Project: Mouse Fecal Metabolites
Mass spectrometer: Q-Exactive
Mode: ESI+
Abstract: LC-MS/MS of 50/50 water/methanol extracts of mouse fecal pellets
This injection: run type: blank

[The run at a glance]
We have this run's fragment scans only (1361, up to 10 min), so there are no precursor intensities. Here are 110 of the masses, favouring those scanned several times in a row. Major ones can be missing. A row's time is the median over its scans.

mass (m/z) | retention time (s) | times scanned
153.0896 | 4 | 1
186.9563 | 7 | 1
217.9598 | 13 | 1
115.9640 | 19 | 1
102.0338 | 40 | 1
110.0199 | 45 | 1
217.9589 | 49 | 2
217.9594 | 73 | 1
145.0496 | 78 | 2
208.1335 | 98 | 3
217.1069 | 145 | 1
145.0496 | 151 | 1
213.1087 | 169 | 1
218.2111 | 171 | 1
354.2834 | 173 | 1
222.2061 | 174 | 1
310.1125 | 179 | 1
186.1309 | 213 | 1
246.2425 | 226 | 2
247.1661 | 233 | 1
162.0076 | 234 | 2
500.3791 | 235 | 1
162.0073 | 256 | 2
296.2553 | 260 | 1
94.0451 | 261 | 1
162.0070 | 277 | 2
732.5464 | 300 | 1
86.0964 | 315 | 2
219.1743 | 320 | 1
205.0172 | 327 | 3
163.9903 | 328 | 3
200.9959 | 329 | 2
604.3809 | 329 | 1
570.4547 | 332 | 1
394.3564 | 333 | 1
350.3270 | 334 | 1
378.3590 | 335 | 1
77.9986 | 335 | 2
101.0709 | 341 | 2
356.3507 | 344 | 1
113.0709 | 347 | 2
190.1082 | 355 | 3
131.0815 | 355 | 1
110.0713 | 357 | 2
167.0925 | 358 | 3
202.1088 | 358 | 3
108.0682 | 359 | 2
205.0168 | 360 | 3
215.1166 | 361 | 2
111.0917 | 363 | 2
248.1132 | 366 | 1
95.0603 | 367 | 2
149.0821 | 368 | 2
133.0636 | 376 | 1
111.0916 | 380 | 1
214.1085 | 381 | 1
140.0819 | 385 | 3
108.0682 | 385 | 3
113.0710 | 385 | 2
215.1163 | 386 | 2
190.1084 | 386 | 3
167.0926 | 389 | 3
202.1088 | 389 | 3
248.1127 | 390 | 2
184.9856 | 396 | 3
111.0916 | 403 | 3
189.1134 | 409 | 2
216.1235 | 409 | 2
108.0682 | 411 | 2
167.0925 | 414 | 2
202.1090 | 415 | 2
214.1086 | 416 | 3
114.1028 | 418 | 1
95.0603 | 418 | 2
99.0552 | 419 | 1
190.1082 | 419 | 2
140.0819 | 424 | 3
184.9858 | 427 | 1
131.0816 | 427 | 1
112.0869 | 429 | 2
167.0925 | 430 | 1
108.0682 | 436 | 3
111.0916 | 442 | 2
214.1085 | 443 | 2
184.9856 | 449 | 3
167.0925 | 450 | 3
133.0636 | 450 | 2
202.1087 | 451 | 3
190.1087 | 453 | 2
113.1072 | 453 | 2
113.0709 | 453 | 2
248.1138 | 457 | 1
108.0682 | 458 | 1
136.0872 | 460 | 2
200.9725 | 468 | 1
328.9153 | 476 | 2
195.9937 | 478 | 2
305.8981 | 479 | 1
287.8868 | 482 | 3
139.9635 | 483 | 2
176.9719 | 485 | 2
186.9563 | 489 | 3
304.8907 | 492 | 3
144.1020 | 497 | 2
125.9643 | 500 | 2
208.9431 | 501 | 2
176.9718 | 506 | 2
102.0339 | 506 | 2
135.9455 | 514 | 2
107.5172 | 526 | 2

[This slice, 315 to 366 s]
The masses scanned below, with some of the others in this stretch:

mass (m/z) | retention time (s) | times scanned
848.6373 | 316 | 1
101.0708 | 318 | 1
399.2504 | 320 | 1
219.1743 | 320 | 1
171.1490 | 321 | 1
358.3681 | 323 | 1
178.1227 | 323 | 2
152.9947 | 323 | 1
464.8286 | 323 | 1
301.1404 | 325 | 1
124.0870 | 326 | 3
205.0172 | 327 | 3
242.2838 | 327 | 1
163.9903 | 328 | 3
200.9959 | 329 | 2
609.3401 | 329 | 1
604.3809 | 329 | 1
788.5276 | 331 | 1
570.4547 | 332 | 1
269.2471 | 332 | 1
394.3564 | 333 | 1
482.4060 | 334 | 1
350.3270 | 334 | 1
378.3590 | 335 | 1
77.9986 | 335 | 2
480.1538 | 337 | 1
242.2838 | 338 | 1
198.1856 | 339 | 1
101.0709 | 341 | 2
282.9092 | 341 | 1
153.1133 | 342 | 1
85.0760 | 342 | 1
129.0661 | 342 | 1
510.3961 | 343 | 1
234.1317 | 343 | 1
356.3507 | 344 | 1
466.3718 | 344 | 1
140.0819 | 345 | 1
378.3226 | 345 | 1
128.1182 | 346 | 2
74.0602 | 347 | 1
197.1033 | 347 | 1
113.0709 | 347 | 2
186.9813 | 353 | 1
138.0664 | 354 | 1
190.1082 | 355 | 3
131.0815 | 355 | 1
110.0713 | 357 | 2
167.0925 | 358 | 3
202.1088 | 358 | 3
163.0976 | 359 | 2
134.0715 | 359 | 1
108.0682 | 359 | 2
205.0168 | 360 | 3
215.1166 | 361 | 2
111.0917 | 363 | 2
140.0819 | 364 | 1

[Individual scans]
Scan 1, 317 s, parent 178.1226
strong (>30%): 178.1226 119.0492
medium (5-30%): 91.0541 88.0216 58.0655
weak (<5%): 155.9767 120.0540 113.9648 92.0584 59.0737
Ion formula C11H16NO+; adduct and structure open.
Possible structures for C11H16NO [M]+ (probability): 29% (3-formylphenyl)methyl-trimethylazanium, C[N+](C)(C)Cc1cccc(C=O)c1; 27% (2-formylphenyl)methyl-trimethylazanium, C[N+](C)(C)Cc1ccccc1C=O; 16% trimethyl(phenacyl)azanium, C[N+](C)(C)CC(=O)c1ccccc1; 4% (4-formylphenyl)methyl-trimethylazanium, C[N+](C)(C)Cc1ccc(C=O)cc1; 24% other
Assigned peaks: 178.1226 C11H16NO+ (precursor); 119.0492 C8H7O+; 91.0541 C7H7+; 58.0655 C3H8N+

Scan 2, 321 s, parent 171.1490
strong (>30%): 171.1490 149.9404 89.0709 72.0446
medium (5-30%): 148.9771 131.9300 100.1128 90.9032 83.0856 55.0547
Ion C9H19N2O+, likely [M+H]+ of C9H18N2O; structure open.
Assigned peaks: 171.1490 C9H19N2O+ (precursor); 100.1128 C6H14N+; 89.0709 C3H9N2O+; 83.0856 C6H11+; 72.0446 C3H6NO+; 55.0547 C4H7+

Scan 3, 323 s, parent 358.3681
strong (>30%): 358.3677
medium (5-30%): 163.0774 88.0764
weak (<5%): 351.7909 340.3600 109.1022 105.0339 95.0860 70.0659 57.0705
Best ion formula, uncertain: C22H48NO2+.
Possible structures for C22H44O2 [M+NH4]+ (probability): 22% Butyl stearate, CCCCCCCCCCCCCCCCCC(=O)OCCCC; 6% dodecyl decanoate, CCCCCCCCCCCCOC(=O)CCCCCCCCC; 4% 11-methyldodecyl nonanoate, CCCCCCCCC(=O)OCCCCCCCCCCC(C)C; 4% tridecyl 7-methyloctanoate, CCCCCCCCCCCCCOC(=O)CCCCCC(C)C; 4% Decyl laurate, CCCCCCCCCCCC(=O)OCCCCCCCCCC; 60% other
Assigned peaks: 358.3677 C22H48NO2+ (precursor); 340.3600 C22H46NO+; 109.1022 C8H13+; 95.0860 C7H11+; 88.0764 C4H10NO+; 70.0659 C4H8N+; 57.0705 C4H9+

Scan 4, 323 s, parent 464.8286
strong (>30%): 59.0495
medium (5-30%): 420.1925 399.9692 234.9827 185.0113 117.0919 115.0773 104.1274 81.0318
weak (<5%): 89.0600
Low-mass fragments fit 117.0919 C6H13O2+, 59.0495 C3H7O+.

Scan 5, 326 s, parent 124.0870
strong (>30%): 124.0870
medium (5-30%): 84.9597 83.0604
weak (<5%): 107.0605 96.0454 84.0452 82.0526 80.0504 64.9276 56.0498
Ion formula C6H10N3+; adduct and structure open.
Assigned peaks: 124.0870 C6H10N3+ (precursor); 107.0605 C6H7N2+; 83.0604 C4H7N2+; 80.0504 C5H6N+; 56.0498 C3H6N+

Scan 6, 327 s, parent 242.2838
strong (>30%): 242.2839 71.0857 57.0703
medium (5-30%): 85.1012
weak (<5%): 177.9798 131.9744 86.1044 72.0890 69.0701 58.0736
Ion formula C16H36N+; adduct and structure open. Likely class: Organonitrogen compounds.
Assigned peaks: 242.2839 C16H36N+ (precursor); 85.1012 C6H13+; 71.0857 C5H11+; 57.0703 C4H9+

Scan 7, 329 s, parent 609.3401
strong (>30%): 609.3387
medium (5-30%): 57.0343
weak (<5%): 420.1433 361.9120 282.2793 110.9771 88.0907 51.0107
Ion formula C34H50NaO8+; adduct and structure open. Another ion of the same compound would help confirm this.

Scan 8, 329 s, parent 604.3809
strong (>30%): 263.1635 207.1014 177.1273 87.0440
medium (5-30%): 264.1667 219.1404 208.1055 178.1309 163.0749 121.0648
Likely Cc1cc(CCC(=O)OCCOCCOCCOC(=O)CCc2cc(C)c(O)c(C(C)(C)C)c2)cc(C(C)(C)C)c1O (C34H50O8, [M+NH4]+). Likely class: Benzene and substituted derivatives.
Possible structures for C34H50O8 [M+NH4]+ (probability): 85% Cc1cc(CCC(=O)OCCOCCOCCOC(=O)CCc2cc(C)c(O)c(C(C)(C)C)c2)cc(C(C)(C)C)c1O; 15% other
Assigned peaks: 263.1635 C16H23O3+ (*CCOC(=O)CCc1cc(C)c(O)c(C(C)(C)C)c1); 207.1014 C12H15O3+; 177.1273 C12H17O+ (*Cc1cc(C)c(O)c(C(C)(C)C)c1); 163.0749 C10H11O2+; 121.0648 C8H9O+; 87.0440 C4H7O2+

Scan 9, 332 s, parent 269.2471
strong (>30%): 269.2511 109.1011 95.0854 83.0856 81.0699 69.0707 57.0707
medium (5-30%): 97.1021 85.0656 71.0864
Ranked ion formulas (unconfirmed): C17H33O2+, score 0.82. Under C17H33O2+: peaks explained: 109.1011 C8H13+, 97.1021 C7H13+, 95.0854 C7H11+, 85.0656 C5H9O+, 83.0856 C6H11+, 81.0699 C6H9+, 71.0864 C5H11+, 69.0707 C5H9+, 57.0707 C4H9+.

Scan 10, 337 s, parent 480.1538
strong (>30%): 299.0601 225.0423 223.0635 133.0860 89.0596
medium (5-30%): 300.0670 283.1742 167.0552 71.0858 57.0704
Low-mass fragments fit 89.0596 C4H9O2+, 71.0858 C5H11+, 57.0704 C4H9+.

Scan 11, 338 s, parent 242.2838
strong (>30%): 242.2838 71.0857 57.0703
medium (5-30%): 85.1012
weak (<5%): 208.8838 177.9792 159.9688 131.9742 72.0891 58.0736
Ion formula C16H36N+; adduct and structure open. Likely class: Organonitrogen compounds.
Assigned peaks: 242.2838 C16H36N+ (precursor); 85.1012 C6H13+; 71.0857 C5H11+; 57.0703 C4H9+

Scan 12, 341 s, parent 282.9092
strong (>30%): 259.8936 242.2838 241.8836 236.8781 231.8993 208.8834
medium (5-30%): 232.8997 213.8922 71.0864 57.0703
Reads as inorganic or metal-containing ion.

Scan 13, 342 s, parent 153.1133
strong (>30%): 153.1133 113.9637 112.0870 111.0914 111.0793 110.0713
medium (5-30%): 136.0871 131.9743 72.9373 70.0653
Ion formula C7H13N4+; adduct and structure open.
Assigned peaks: 153.1133 C7H13N4+ (precursor); 136.0871 C7H10N3+; 112.0870 C5H10N3+; 111.0914 C6H11N2+; 110.0713 C5H8N3+; 70.0653 C4H8N+

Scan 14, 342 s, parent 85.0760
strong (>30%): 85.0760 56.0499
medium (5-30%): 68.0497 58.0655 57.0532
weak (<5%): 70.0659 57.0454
Ion formula C4H9N2+; adduct and structure open.
Assigned peaks: 85.0760 C4H9N2+ (precursor); 68.0497 C4H6N+; 58.0655 C3H8N+; 57.0454 C2H5N2+; 56.0499 C3H6N+

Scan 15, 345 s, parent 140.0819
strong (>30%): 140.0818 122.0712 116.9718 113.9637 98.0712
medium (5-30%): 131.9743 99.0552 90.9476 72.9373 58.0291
Ion C6H10N3O+, likely [M+H]+ of C6H9N3O; structure open. Likely class: Organonitrogen compounds.
Assigned peaks: 140.0818 C6H10N3O+ (precursor); 122.0712 C6H8N3+; 99.0552 C4H7N2O+; 98.0712 C4H8N3+; 58.0291 C2H4NO+

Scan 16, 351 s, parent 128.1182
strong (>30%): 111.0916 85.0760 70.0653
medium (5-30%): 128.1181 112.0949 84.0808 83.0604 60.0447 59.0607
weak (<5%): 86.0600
Ion formula C6H14N3+; adduct and structure open.
Possible structures for C6H13N3 [M+H]+ (probability): 10% 2-(2-methyl-4,5-dihydroimidazol-1-yl)ethanamine, CC1=NCCN1CCN; 90% other
Assigned peaks: 128.1181 C6H14N3+ (precursor); 111.0916 C6H11N2+; 85.0760 C4H9N2+; 84.0808 C5H10N+; 83.0604 C4H7N2+; 70.0653 C4H8N+; 59.0607 C2H7N2+

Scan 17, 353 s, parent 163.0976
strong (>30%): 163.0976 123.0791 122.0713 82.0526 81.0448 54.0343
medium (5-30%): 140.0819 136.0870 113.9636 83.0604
Ion formula C8H11N4+; adduct and structure open.
Assigned peaks: 163.0976 C8H11N4+ (precursor); 136.0870 C7H10N3+; 123.0791 C6H9N3+•; 122.0713 C6H8N3+; 83.0604 C4H7N2+; 81.0448 C4H5N2+; 54.0343 C3H4N+

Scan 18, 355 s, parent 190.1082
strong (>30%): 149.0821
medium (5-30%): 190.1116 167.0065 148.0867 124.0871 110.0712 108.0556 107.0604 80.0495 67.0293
Ion formula C9H12N5+; adduct and structure open.
Assigned peaks: 149.0821 C7H9N4+; 148.0867 C8H10N3+; 124.0871 C6H10N3+; 110.0712 C5H8N3+; 108.0556 C5H6N3+; 107.0604 C6H7N2+; 80.0495 C5H6N+; 67.0293 C3H3N2+

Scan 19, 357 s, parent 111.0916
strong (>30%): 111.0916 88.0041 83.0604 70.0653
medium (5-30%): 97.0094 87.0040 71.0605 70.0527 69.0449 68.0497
Ion formula C6H11N2+; adduct and structure open.
Assigned peaks: 111.0916 C6H11N2+ (precursor); 83.0604 C4H7N2+; 71.0605 C3H7N2+; 70.0653 C4H8N+; 69.0449 C3H5N2+; 68.0497 C4H6N+

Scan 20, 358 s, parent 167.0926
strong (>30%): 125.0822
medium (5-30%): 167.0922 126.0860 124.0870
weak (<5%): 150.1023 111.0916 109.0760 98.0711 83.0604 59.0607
Ion C7H11N4O+, likely [M+H]+ of C7H10N4O; structure open. Likely class: Organonitrogen compounds.
Possible structures for C7H10N4O [M+H]+ (probability): 6% CC(=O)Nc1nc(C)nc(C)n1 (in silico); 5% CC(=O)Nc1nnc(C)c(C)n1 (in silico); 4% N-[6-(methylamino)pyrimidin-4-yl]acetamide, CNc1cc(NC(C)=O)ncn1; 85% other
Assigned peaks: 167.0922 C7H11N4O+ (precursor); 125.0822 C5H9N4+; 124.0870 C6H10N3+

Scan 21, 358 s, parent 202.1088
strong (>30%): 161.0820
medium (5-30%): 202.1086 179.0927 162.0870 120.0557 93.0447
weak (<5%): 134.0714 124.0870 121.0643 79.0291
Ion formula C10H12N5+; adduct and structure open.
Assigned peaks: 202.1086 C10H12N5+ (precursor); 161.0820 C8H9N4+; 134.0714 C7H8N3+; 120.0557 C6H6N3+; 93.0447 C5H5N2+; 79.0291 C4H3N2+

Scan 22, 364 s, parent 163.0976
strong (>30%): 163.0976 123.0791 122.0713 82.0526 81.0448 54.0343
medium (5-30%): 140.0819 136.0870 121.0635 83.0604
Ion formula C8H11N4+; adduct and structure open.
Assigned peaks: 163.0976 C8H11N4+ (precursor); 136.0870 C7H10N3+; 123.0791 C6H9N3+•; 122.0713 C6H8N3+; 121.0635 C6H7N3+•; 83.0604 C4H7N2+; 81.0448 C4H5N2+; 54.0343 C3H4N+

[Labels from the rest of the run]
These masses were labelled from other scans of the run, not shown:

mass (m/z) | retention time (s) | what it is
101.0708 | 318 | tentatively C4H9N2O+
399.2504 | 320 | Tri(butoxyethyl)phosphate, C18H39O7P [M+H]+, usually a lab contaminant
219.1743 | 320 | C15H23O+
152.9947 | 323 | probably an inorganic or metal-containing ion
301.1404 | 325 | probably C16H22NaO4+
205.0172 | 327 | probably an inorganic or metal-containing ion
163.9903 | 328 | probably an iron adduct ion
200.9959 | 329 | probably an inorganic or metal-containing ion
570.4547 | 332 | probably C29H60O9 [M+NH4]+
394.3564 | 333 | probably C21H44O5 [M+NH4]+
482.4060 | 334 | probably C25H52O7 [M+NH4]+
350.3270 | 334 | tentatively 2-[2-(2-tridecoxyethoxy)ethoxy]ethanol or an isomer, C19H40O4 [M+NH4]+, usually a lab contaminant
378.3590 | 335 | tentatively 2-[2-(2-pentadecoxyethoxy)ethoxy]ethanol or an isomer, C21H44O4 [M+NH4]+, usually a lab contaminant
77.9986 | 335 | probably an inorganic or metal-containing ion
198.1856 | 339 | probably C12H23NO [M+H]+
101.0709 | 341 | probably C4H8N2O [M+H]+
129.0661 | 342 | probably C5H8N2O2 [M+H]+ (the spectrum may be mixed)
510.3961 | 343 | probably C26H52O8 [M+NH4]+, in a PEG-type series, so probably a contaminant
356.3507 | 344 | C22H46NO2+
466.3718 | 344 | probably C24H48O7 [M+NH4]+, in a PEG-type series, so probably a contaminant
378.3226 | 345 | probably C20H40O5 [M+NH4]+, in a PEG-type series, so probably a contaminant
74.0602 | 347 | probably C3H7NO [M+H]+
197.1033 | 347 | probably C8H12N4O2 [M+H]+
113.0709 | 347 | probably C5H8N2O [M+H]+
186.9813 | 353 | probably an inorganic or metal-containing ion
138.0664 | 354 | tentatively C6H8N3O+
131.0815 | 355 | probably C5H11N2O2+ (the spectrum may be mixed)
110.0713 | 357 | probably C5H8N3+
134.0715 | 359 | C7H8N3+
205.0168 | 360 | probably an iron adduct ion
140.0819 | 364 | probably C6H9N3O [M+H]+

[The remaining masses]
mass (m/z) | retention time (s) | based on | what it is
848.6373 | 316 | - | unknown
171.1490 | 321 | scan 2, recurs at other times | probably C9H18N2O [M+H]+ (perhaps background, or a peak's tail)
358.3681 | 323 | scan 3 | tentatively C22H48NO2+
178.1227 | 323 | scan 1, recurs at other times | C11H16NO+ (perhaps background, or a peak's tail)
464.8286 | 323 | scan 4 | unknown
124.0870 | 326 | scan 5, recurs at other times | C6H10N3+ (perhaps background, or a peak's tail)
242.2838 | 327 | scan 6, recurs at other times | C16H36N+ (perhaps background, or a peak's tail)
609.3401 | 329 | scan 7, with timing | probably [M+Na]+ of the molecule that gives 604.3809 (C34H50O8), usually a lab contaminant
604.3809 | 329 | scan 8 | likely Cc1cc(CCC(=O)OCCOCCOCCOC(=O)CCc2cc(C)c(O)c(C(C)(C)C)c2)cc(C(C)(C)C)c1O, C34H50O8 [M+NH4]+, usually a lab contaminant
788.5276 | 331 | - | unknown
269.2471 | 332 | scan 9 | unknown
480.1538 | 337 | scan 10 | unknown
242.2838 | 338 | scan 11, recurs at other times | C16H36N+ (perhaps background, or a peak's tail)
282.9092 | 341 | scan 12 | probably an inorganic or metal-containing ion
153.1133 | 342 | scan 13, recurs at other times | C7H13N4+ (perhaps background, or a peak's tail)
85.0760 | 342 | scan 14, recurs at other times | C4H9N2+ (perhaps background, or a peak's tail)
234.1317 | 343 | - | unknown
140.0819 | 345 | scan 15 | probably C6H9N3O [M+H]+
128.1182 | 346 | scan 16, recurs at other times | C6H14N3+ (perhaps background, or a peak's tail)
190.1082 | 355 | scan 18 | C9H12N5+
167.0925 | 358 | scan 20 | probably C7H10N4O [M+H]+
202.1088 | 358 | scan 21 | C10H12N5+
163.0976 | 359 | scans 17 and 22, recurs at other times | C8H11N4+ (perhaps background, or a peak's tail)
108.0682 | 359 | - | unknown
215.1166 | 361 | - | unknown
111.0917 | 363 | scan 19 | C6H11N2+

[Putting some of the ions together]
- At 329 s, 2 masses probably come from one molecule, likely Cc1cc(CCC(=O)OCCOCCOCCOC(=O)CCc2cc(C)c(O)c(C(C)(C)C)c2)cc(C(C)(C)C)c1O (C34H50O8), usually a lab contaminant: 604.3809 [M+NH4]+ and 609.3401 [M+Na]+.